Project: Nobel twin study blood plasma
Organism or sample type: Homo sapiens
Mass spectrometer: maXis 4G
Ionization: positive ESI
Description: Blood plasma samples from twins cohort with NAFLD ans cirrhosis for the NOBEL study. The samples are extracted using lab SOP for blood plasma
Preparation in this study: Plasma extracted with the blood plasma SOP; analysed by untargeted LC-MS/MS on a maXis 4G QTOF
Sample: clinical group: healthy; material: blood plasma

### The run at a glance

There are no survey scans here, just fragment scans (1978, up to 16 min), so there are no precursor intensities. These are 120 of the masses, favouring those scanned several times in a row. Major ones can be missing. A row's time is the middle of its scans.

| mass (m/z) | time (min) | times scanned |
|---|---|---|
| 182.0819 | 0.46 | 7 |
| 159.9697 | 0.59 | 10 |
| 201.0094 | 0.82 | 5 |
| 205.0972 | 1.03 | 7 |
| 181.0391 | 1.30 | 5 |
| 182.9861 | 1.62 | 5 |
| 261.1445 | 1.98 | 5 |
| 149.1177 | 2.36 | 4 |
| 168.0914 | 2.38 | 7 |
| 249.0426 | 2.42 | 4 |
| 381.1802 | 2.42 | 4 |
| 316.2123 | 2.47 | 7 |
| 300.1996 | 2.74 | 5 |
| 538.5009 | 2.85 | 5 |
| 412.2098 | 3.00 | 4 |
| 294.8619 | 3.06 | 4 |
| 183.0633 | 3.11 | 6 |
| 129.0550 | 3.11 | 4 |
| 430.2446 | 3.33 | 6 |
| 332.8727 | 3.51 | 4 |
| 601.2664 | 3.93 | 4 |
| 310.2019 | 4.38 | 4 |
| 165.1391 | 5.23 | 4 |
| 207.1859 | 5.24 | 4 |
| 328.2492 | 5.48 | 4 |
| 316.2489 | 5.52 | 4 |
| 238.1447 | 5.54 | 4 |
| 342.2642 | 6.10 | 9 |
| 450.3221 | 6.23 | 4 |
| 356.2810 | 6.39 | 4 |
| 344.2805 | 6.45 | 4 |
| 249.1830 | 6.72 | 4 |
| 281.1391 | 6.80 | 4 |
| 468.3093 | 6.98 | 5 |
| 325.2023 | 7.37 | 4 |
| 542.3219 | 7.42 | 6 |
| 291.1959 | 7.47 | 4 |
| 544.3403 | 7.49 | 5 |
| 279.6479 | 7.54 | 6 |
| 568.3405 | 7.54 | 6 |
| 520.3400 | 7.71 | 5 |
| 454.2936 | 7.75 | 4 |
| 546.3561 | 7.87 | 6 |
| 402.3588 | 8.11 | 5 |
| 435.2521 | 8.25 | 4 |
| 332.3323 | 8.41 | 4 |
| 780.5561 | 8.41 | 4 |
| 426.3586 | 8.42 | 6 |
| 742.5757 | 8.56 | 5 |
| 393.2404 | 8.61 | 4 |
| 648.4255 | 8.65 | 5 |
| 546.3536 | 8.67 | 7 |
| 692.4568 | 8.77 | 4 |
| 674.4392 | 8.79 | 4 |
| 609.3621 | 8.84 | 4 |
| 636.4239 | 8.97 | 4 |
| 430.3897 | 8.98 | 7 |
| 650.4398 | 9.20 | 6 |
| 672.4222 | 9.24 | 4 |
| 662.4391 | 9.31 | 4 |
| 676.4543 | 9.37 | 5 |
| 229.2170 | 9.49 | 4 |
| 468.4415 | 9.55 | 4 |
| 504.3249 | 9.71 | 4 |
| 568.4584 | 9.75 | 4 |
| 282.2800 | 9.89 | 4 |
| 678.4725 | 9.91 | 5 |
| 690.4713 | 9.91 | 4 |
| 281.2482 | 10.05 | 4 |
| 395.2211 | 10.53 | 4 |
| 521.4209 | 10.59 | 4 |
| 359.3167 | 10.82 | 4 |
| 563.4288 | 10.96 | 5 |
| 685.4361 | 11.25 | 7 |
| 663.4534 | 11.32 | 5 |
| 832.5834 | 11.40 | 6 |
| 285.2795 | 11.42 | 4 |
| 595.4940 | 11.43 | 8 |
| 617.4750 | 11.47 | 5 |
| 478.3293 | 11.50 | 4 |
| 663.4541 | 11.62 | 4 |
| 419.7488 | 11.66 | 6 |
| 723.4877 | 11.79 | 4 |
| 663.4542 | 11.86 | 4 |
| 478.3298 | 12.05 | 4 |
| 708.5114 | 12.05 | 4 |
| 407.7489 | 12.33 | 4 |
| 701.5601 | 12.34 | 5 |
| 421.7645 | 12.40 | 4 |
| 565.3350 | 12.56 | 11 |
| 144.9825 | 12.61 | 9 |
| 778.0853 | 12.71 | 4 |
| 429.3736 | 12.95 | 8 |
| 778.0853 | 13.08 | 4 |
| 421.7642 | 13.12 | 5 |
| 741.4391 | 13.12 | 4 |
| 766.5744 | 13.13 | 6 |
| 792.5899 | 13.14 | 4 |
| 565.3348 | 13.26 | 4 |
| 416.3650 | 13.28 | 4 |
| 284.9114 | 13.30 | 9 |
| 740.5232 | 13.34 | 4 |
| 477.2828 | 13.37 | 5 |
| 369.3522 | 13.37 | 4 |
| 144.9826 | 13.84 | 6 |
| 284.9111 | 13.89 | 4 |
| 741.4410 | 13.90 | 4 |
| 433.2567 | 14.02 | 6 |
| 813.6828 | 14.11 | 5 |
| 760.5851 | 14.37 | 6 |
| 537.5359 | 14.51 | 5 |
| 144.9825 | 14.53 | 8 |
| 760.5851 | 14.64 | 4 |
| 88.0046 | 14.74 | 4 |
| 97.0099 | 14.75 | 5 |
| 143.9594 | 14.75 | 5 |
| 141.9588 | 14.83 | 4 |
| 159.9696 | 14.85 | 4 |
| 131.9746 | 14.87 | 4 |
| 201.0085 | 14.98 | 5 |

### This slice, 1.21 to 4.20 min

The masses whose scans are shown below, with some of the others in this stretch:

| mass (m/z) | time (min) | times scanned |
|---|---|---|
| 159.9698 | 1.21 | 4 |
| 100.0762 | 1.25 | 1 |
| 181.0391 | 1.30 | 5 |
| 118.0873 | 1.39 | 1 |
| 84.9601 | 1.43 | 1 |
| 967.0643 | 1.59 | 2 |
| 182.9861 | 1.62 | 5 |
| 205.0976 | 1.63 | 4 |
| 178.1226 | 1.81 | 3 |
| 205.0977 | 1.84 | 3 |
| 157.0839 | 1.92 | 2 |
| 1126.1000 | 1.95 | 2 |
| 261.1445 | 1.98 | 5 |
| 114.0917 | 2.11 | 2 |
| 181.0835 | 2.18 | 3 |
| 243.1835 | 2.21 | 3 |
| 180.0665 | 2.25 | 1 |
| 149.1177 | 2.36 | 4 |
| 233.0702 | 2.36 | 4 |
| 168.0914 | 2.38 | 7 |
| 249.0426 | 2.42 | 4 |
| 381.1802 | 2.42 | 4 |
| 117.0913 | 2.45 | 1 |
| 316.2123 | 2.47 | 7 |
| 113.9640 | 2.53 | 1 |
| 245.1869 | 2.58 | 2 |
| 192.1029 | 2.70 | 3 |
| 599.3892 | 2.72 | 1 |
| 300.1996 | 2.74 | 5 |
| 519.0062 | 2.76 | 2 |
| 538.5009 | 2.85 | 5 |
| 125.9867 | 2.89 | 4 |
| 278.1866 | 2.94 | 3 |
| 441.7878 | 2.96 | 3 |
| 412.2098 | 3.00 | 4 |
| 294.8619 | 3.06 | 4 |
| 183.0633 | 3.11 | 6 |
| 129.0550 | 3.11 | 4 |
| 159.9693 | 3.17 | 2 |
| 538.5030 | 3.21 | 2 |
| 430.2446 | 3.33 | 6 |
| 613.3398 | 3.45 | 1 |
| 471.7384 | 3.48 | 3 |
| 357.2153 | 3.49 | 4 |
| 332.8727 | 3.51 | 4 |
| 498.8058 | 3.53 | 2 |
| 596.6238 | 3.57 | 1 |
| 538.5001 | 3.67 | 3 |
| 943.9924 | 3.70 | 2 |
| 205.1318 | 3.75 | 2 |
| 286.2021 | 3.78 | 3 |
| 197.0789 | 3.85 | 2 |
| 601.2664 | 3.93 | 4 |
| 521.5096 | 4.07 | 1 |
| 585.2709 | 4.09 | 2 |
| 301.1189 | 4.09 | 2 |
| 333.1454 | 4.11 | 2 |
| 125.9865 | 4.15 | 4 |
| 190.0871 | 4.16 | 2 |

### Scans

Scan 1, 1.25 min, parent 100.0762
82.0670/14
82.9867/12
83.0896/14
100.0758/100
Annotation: Composition C5H10NO+; not identified further. This scan alone may not settle the call.

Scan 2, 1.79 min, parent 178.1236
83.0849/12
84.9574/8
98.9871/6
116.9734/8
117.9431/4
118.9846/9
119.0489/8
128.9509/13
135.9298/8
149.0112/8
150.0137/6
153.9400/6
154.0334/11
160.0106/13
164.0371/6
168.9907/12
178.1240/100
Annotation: Ion formula probably C11H16NO+. This scan alone may not settle the call.

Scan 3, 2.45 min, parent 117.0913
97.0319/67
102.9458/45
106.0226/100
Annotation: Ion C6H13O2+, likely [M+H]+ of C6H12O2; structure open. Much of the strong signal is not assigned to this ion.

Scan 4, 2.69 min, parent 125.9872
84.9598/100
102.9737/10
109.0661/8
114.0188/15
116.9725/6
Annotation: Reads as inorganic or metal-containing ion. This scan alone may not settle the call.

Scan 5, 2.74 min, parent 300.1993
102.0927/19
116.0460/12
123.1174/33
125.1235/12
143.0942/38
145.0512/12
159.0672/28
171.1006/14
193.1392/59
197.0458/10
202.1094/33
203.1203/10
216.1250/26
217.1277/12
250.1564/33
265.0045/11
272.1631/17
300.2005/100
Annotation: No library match. No confident formula. By mass alone: 123.1174 C9H15+, 102.0927 C5H12NO+.

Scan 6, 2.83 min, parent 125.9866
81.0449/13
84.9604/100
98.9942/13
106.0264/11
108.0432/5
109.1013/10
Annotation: Reads as inorganic or metal-containing ion. This scan alone may not settle the call.

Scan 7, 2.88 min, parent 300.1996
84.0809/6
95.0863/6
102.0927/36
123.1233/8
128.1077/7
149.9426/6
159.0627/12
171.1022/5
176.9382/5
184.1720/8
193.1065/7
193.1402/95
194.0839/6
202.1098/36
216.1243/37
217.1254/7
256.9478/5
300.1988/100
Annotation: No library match. No confident formula. By mass alone: 128.1077 C7H14NO+, 102.0927 C5H12NO+, 95.0863 C7H11+, 84.0809 C5H10N+.

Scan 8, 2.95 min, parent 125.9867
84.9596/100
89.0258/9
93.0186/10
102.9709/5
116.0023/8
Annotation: Likely calcium adduct ion: CaC3H4NO2+.

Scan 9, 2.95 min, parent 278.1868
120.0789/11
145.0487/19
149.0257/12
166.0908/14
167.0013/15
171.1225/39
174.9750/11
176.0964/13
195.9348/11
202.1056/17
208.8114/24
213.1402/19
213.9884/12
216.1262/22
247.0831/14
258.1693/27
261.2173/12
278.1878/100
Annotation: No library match. No confident formula.

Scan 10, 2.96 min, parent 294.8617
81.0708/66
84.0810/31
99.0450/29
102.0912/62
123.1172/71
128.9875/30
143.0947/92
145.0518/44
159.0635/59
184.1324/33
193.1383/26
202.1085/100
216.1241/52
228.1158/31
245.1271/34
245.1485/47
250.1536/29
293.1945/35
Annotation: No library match. No confident formula. By mass alone: 84.0810 C5H10N+, 81.0708 C6H9+.

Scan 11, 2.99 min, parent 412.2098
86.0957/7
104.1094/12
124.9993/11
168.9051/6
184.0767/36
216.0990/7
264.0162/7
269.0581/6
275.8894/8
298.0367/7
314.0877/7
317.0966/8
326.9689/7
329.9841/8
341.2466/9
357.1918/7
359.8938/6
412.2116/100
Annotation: Ion formula probably C17H35NO8P+.

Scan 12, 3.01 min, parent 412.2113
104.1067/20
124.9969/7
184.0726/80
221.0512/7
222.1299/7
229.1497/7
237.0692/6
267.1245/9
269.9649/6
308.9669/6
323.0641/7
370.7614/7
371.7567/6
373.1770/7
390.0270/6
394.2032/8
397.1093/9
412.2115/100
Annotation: Ion formula probably C17H35NO8P+.
Peak assignments: m/z 412.2115 C17H35NO8P+ precursor | m/z 267.1245 C14H19O5+ | m/z 222.1299 C16H16N+ | m/z 104.1067 C5H14NO+

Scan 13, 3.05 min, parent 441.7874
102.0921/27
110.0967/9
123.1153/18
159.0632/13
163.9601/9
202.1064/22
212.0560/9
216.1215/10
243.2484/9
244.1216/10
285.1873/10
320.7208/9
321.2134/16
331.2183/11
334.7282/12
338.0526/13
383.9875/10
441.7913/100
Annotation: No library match. No confident formula. By mass alone: 110.0967 C7H12N+, 102.0921 C5H12NO+.

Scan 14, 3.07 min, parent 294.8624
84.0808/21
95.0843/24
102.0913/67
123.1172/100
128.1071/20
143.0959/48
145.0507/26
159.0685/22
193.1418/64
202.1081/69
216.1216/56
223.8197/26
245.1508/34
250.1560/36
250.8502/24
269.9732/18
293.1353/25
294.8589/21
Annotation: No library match. No confident formula. By mass alone: 84.0808 C5H10N+.

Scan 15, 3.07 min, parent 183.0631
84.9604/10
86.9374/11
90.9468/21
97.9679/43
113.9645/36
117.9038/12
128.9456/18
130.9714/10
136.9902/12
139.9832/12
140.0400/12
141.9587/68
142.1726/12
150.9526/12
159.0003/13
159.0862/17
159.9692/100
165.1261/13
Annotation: Reads as inorganic or metal-containing ion. This scan alone may not settle the call.

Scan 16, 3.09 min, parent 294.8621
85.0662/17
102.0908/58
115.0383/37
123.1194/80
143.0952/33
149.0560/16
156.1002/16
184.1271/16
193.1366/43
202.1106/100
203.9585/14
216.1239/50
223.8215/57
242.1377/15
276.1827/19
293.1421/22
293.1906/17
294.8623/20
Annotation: Ion formula probably C5H2BrClNaO6+. Much of the strong signal is not assigned to this ion.

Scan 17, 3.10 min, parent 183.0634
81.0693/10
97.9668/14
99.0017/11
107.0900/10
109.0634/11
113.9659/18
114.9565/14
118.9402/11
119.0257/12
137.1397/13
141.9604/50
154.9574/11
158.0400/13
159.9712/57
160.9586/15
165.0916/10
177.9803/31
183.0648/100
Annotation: Reads as inorganic or metal-containing ion. This scan alone may not settle the call.

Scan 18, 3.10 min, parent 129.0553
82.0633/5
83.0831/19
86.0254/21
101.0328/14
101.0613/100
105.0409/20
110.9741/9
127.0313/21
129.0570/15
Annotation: Composition C6H9O3+; not identified further. This scan alone may not settle the call.

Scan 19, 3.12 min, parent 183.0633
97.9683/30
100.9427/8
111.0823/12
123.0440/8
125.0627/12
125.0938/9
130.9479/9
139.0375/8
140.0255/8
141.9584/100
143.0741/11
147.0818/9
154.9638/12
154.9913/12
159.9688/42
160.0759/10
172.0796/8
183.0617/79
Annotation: Reads as inorganic or metal-containing ion. This scan alone may not settle the call.

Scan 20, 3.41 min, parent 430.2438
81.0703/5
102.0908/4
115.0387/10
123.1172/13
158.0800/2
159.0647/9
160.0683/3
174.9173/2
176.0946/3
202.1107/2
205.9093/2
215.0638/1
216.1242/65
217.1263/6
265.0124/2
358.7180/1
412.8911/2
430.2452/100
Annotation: Ion C21H36NO8+, likely [M+H]+ of C21H35NO8; structure open.
Possible structures for C21H35NO8 [M+H]+ (probability): COC(=O)CCC(=O)OCCN1C(C)(C)CC(OC(=O)CCC(=O)OC)CC1(C)C (0.53) | something else (0.47)
Peak assignments: m/z 430.2452 C21H36NO8+ precursor | m/z 216.1242 C10H18NO4+ | m/z 159.0647 C7H11O4+ | m/z 123.1172 C9H15+ | m/z 115.0387 C5H7O3+ | m/z 102.0908 C5H12NO+ | m/z 81.0703 C6H9+

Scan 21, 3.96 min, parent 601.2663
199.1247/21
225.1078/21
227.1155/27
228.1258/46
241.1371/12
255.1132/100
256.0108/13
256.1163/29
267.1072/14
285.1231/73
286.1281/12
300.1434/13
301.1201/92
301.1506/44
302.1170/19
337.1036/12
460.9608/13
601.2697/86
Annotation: Ion formula probably C33H37N4O7+.
Peak assignments: m/z 601.2697 C33H37N4O7+ precursor | m/z 337.1036 C15H17N2O7+ | m/z 301.1506 C12H21N4O5+ | m/z 301.1201 C16H17N2O4+ | m/z 285.1231 C16H17N2O3+ | m/z 255.1132 C15H15N2O2+ | m/z 228.1258 C14H16N2O+• | m/z 227.1155 C9H15N4O3+ | m/z 225.1078 C7H17N2O6+ | m/z 199.1247 C13H15N2+

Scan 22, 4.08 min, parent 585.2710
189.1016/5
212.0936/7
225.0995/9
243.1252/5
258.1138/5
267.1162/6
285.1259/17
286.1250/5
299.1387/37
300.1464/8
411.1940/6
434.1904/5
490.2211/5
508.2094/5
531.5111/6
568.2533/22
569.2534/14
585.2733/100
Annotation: Ion formula probably C33H37N4O6+. Likely class: Tetrapyrroles and derivatives.
Possible structures for C33H36N4O6 [M+H]+ (probability): C=CC1=C(C)C(=O)NC1=Cc1[nH]c(Cc2[nH]c(C=C3NC(=O)C(C)=C3C=C)c(C)c2CCC(=O)O)c(CCC(=O)O)c1C (0.14) | C=Cc1c(Cc2[nH]c(C=C3NC(=O)C(CCC(=O)O)=C3C)c(C)c2C=C)[nH]c(C=C2NC(=O)C(CCC(=O)O)=C2C)c1C (0.05) | C=Cc1c(Cc2[nH]c(C=C3NC(=O)C(C)=C3CCC(=O)O)c(C)c2C=C)[nH]c(C=C2NC(=O)C(C)=C2CCC(=O)O)c1C (0.04) | something else (0.77)
Peak assignments: m/z 585.2733 C33H37N4O6+ precursor | m/z 569.2534 C33H35N3O6+• | m/z 508.2094 C30H28N4O4+• | m/z 490.2211 C29H32NO6+ loss of C4H5N3 | m/z 434.1904 C28H24N3O2+ | m/z 411.1940 C23H27N2O5+ | m/z 300.1464 C14H22NO6+ | m/z 299.1387 C17H19N2O3+ | m/z 286.1250 C20H16NO+ | m/z 285.1259 C16H17N2O3+ | m/z 267.1162 C21H15+ | m/z 258.1138 C15H16NO3+ | m/z 243.1252 C13H15N4O+ | m/z 225.0995 C9H13N4O3+ | m/z 212.0936 C10H14NO4+

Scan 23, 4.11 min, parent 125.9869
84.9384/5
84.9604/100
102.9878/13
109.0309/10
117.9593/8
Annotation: Reads as inorganic or metal-containing ion. This scan alone may not settle the call.

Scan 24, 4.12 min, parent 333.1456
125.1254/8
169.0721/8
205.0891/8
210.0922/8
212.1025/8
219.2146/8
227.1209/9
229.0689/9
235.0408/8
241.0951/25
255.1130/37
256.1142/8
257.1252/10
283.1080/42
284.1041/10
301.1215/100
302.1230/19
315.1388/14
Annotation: Composition C17H21N2O5+; not identified further. This scan alone may not settle the call.

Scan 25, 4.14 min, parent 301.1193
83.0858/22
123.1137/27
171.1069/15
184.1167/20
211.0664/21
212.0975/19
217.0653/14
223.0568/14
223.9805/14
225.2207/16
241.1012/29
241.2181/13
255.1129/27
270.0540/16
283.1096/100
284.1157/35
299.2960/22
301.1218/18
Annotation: Ion C16H17N2O4+, likely [M+H]+ of C16H16N2O4; structure open.

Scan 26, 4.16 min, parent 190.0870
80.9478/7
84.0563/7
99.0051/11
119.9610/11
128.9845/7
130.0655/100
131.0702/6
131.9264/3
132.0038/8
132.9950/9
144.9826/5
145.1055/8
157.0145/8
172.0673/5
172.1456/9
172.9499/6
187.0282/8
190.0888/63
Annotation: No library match. Formula candidates: C11H12NO2+ 0.34. Neutral losses: C2H4O2 to 130.0655. By mass alone: 130.0655 C9H8N+.

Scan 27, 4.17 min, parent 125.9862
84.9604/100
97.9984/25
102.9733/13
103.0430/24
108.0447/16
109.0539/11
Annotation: Reads as inorganic or metal-containing ion. This scan alone may not settle the call.

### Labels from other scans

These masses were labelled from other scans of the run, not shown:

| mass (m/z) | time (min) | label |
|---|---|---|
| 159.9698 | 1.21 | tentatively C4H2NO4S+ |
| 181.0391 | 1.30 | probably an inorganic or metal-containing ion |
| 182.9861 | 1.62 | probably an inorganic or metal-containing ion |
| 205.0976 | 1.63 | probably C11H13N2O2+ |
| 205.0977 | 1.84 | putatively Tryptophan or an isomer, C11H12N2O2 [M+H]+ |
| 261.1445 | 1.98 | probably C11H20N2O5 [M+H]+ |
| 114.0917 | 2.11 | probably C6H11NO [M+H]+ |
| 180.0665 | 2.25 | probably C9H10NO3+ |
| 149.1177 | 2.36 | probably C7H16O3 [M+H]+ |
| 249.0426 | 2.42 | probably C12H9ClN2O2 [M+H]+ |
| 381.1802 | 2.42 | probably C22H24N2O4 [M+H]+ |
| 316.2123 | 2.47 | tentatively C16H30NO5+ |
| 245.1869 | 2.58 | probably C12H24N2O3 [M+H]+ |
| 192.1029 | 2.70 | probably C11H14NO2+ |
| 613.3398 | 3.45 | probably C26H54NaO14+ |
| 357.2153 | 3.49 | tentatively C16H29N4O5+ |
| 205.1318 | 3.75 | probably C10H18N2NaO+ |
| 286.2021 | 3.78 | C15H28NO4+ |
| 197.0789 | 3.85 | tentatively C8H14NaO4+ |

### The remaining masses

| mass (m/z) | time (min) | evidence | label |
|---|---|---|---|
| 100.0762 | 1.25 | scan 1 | probably C5H10NO+ |
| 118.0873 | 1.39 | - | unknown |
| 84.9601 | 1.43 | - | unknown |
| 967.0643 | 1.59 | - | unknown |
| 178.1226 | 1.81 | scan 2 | tentatively C11H16NO+ |
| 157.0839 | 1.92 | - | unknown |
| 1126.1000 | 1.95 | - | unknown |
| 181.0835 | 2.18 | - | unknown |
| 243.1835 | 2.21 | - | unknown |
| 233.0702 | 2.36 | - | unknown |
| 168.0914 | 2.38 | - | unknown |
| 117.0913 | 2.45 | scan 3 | probably C6H12O2 [M+H]+ (the spectrum may be mixed) |
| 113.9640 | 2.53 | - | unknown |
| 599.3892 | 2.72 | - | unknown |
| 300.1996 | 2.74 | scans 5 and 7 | unknown |
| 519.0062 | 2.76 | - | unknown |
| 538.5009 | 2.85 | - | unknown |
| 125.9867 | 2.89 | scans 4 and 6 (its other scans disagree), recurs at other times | probably an inorganic or metal-containing ion (perhaps background, or a peak's tail) |
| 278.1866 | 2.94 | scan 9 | unknown |
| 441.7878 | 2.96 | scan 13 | unknown |
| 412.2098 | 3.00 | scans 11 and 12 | tentatively C17H35NO8P+ |
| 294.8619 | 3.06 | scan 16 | tentatively C5H2BrClNaO6+ (the spectrum may be mixed) |
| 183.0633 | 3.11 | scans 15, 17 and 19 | probably an inorganic or metal-containing ion |
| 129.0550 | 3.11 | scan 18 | probably C6H9O3+ |
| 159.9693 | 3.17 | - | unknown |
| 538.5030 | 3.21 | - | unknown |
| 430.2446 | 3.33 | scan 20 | probably C21H35NO8 [M+H]+ |
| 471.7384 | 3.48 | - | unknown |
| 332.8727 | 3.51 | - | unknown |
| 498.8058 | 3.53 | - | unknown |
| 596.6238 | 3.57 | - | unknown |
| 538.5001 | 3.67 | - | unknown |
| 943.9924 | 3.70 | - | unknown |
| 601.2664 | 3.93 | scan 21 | tentatively C33H37N4O7+ |
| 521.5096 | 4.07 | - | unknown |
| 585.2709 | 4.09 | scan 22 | tentatively C33H37N4O6+ |
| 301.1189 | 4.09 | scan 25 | probably C16H16N2O4 [M+H]+ |
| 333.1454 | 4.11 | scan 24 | probably C17H21N2O5+ |
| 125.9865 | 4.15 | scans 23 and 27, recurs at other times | probably an inorganic or metal-containing ion (perhaps background, or a peak's tail) |
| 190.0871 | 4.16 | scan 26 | unknown |